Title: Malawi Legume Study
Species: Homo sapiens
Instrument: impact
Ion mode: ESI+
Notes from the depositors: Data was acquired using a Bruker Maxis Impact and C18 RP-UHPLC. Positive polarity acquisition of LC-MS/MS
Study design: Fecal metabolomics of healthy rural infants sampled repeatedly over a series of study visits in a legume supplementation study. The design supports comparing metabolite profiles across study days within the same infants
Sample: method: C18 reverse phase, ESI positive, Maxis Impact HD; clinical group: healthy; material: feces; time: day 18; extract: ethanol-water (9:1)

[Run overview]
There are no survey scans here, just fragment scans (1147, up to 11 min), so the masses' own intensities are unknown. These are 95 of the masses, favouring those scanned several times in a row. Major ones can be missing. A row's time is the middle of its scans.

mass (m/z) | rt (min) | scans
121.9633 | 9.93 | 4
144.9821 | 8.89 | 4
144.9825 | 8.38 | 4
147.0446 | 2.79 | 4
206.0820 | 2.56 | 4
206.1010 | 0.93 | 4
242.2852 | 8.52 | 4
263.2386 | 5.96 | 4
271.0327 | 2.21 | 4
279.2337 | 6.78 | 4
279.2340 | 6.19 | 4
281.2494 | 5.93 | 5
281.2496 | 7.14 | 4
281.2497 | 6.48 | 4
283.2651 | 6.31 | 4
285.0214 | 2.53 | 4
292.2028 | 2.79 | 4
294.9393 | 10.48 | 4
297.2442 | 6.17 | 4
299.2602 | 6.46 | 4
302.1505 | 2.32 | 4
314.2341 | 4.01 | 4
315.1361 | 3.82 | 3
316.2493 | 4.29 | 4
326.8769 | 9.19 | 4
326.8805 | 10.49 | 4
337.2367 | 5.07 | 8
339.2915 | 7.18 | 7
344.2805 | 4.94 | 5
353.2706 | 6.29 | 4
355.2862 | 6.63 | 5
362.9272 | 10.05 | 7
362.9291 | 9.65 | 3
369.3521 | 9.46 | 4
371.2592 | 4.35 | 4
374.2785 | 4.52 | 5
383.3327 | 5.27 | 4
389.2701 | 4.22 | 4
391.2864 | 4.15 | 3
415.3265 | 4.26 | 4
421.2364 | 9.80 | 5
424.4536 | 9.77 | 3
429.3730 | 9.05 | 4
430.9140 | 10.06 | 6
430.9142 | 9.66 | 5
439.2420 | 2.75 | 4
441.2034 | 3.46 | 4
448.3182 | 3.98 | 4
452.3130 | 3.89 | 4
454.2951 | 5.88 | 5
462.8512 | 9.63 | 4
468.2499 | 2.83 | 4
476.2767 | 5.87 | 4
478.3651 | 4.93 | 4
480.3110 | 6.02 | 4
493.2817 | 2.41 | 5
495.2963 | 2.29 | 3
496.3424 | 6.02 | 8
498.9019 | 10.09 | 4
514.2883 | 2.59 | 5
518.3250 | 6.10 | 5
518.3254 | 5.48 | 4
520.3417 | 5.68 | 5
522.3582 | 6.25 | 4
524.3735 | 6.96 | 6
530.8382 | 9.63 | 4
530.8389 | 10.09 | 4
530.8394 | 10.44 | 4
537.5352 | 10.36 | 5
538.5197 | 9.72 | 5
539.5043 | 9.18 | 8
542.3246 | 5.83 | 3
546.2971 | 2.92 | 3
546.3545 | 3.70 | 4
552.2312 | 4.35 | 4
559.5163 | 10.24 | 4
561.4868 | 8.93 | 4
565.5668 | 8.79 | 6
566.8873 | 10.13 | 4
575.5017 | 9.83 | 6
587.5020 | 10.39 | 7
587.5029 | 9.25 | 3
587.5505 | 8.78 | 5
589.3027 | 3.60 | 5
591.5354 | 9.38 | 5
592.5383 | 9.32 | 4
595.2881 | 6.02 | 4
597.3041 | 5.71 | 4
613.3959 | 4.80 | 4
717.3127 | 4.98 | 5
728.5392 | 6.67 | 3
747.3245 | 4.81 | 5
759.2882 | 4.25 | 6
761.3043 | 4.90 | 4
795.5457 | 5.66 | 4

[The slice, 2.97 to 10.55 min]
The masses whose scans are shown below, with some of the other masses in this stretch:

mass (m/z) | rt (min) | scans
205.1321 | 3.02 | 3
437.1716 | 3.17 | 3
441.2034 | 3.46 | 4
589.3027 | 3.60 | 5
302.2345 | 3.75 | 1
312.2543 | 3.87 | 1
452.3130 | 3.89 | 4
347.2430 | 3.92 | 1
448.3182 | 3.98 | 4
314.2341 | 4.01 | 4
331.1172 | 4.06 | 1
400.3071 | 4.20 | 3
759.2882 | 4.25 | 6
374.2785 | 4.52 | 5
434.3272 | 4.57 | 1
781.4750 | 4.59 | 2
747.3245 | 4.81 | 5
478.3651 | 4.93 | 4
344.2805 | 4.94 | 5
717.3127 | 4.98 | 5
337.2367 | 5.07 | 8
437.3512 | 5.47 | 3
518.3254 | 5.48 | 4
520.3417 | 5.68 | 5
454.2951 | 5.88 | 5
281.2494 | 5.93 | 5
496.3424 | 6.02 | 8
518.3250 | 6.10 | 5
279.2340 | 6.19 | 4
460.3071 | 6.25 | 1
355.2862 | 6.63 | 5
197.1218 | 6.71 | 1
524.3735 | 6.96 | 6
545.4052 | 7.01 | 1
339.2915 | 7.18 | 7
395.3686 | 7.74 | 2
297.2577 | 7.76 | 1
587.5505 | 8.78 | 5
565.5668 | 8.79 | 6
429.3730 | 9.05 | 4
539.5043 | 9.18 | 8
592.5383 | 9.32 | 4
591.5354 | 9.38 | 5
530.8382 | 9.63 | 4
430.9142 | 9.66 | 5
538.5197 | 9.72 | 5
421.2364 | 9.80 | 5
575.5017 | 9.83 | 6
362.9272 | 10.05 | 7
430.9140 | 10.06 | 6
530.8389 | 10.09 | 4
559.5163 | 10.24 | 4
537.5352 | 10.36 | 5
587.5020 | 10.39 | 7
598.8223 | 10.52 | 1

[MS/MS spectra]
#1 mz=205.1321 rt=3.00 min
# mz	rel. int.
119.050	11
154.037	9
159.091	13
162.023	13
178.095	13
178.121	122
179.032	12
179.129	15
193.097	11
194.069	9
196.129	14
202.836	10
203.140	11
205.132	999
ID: Ion formula C10H18N2NaO+; adduct and structure open. A better scan would help confirm this.
Annotated peaks:
  m/z 205.132 C10H18N2NaO+ precursor
  m/z 178.121 C9H17NNaO+ loss of HCN
  m/z 159.091 C8H12N2Na+ loss of C2H6O

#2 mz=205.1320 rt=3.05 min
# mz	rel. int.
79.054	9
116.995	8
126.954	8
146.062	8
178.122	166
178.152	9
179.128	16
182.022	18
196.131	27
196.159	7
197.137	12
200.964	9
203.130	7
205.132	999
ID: Ion formula C10H18N2NaO+; adduct and structure open. A better scan would help confirm this.
Annotated peaks:
  m/z 178.122 C9H17NNaO+ loss of HCN
  m/z 79.054 C6H7+

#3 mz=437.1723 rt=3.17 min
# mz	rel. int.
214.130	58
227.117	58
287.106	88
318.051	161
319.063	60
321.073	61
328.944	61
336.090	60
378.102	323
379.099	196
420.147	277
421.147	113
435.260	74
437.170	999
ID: Ion formula probably C24H25N2O6+. A better scan would help confirm this.

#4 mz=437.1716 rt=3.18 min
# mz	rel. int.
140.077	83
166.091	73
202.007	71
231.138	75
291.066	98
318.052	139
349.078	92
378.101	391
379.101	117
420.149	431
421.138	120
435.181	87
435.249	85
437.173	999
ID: Ion formula probably C24H25N2O6+. A better scan would help confirm this.

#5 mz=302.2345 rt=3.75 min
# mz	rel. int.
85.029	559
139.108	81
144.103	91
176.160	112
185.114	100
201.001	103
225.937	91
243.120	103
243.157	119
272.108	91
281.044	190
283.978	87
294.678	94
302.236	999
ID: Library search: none. No confident formula. By mass alone: 144.103 C7H14NO2+, 85.029 C4H5O2+.

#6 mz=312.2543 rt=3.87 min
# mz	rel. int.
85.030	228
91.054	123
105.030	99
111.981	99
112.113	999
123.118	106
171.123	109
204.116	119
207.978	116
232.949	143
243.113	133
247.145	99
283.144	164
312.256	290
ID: Ion formula probably C18H34NO3+.
Annotated peaks:
  m/z 312.256 C18H34NO3+ precursor
  m/z 112.113 C7H14N+
  m/z 91.054 C7H7+

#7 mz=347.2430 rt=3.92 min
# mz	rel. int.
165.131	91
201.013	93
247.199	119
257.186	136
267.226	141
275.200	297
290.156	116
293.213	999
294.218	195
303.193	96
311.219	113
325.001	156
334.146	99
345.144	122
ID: Ion formula probably C18H35O6+. Class: Fatty Acyls.
Annotated peaks:
  m/z 293.213 C18H29O3+ loss of 3 H2O
  m/z 275.200 C18H27O2+
Possible structures for C18H34O6 [M+H]+ (probability):
  Phloionic acid, O=C(O)CCCCCCCC(O)C(O)CCCCCCCC(=O)O (39%)
  other (61%)

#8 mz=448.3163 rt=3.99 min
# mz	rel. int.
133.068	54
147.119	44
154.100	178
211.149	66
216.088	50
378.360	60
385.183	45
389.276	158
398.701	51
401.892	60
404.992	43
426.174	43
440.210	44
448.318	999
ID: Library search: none. No confident formula.

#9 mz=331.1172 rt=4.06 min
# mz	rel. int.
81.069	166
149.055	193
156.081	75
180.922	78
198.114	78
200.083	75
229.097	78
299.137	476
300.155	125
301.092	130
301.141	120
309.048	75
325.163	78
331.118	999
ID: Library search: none. No confident formula. By mass alone: 156.081 C11H10N+, 81.069 C6H9+.

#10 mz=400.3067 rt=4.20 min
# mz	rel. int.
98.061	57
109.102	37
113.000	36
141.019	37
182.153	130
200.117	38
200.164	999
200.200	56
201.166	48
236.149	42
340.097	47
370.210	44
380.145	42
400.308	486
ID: Ion formula probably C22H42NO5+.
Annotated peaks:
  m/z 400.308 C22H42NO5+ precursor
  m/z 236.149 C10H22NO5+
  m/z 200.164 C11H22NO2+
  m/z 98.061 C5H8NO+

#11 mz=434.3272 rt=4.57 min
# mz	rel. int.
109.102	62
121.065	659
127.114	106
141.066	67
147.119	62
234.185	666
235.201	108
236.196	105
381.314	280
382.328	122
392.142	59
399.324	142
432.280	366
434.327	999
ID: Ion formula probably C26H44NO4+.
Annotated peaks:
  m/z 434.327 C26H44NO4+ precursor
  m/z 234.185 C15H24NO+
  m/z 121.065 C8H9O+
  m/z 109.102 C8H13+

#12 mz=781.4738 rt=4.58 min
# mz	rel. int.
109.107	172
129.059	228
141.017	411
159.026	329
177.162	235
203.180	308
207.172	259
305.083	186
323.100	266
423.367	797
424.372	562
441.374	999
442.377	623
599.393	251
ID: Ion formula C42H69O13+; adduct and structure open. A better scan would help confirm this.

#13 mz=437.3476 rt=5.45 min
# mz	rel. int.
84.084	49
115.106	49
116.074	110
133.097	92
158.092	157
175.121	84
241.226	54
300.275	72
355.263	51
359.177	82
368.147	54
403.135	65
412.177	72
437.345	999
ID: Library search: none. No confident formula. By mass alone: 158.092 C6H12N3O2+, 133.097 C5H13N2O2+.

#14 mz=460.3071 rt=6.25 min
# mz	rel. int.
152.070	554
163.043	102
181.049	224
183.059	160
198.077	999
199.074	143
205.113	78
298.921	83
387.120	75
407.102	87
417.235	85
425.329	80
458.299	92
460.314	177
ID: C27H42NO5+; most likely C27H41NO5 as [M+H]+. No structure assigned. Class: Carboxylic acids and derivatives.
Annotated peaks:
  m/z 198.077 C9H12NO4+
  m/z 181.049 C9H9O4+

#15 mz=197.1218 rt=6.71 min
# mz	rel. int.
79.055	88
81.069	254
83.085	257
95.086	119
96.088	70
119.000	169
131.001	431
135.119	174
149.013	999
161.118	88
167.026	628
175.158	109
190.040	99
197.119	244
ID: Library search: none. No confident formula.

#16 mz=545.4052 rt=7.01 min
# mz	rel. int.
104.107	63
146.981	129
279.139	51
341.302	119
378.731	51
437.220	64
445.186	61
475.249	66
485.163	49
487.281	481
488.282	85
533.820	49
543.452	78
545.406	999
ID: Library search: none. No confident formula. By mass alone: 104.107 C5H14NO+.

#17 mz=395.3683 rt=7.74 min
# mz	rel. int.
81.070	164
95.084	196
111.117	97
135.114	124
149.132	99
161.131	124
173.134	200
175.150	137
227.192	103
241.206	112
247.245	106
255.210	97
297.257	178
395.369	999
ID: Ion formula C29H47+; adduct and structure open.

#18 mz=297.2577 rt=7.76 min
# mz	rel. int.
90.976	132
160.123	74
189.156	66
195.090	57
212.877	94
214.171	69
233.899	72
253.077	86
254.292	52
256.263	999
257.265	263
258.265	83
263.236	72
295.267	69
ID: Ion formula probably C22H33+. Possibly formed in the source. Some main peaks are unassigned, so the spectrum may be mixed.

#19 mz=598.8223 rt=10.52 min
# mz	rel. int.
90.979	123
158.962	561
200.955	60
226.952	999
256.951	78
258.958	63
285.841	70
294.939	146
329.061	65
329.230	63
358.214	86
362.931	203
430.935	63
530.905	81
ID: Likely inorganic or metal-containing ion.

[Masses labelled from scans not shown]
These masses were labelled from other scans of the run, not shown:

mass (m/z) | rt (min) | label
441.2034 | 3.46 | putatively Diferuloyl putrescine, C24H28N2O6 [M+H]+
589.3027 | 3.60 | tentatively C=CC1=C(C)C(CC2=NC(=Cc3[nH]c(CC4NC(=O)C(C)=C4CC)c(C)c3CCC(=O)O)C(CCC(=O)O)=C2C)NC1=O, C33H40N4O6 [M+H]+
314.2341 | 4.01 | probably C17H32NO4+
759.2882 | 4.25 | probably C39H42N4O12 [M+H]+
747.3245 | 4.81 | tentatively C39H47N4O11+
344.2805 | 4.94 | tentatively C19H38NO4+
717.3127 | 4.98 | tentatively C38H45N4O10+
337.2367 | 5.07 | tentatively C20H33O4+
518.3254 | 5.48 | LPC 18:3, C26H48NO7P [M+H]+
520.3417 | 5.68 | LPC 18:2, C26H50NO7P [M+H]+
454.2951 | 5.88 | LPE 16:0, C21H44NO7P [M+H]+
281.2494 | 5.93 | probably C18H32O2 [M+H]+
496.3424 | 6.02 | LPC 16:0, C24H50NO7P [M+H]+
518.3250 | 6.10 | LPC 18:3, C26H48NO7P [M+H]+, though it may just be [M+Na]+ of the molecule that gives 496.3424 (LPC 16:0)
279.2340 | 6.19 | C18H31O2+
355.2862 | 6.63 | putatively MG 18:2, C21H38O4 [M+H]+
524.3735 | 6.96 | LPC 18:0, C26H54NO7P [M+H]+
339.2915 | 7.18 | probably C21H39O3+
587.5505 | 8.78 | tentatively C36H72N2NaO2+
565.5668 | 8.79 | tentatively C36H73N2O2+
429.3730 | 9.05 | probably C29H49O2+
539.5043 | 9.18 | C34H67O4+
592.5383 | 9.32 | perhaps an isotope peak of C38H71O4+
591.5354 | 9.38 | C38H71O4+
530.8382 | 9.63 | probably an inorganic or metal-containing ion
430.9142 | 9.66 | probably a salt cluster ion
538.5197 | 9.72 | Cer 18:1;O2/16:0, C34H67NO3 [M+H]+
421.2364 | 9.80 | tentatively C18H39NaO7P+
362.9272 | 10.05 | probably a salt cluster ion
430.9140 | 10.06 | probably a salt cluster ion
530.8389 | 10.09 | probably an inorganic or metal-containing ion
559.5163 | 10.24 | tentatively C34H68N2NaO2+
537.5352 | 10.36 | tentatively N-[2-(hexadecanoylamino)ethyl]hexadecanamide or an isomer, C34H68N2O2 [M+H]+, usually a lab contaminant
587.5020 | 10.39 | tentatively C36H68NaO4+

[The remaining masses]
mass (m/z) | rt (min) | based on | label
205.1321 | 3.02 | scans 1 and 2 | probably C10H18N2NaO+
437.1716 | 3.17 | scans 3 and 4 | tentatively C24H25N2O6+
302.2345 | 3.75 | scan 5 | unlabelled
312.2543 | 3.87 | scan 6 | tentatively C18H34NO3+
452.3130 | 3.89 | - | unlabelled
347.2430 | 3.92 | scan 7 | tentatively C18H35O6+
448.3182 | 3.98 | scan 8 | unlabelled
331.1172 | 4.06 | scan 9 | unlabelled
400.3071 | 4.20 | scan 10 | tentatively C22H42NO5+
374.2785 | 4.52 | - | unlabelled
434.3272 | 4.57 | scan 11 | tentatively C26H44NO4+
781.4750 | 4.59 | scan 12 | probably C42H69O13+
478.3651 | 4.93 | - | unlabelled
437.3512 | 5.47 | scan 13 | unlabelled
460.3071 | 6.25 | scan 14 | probably C27H41NO5 [M+H]+
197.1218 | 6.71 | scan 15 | unlabelled
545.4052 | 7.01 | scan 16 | unlabelled
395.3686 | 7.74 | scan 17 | probably C29H47+
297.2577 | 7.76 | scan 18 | tentatively C22H33+ (the spectrum may be mixed)
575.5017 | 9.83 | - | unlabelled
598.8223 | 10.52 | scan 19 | probably an inorganic or metal-containing ion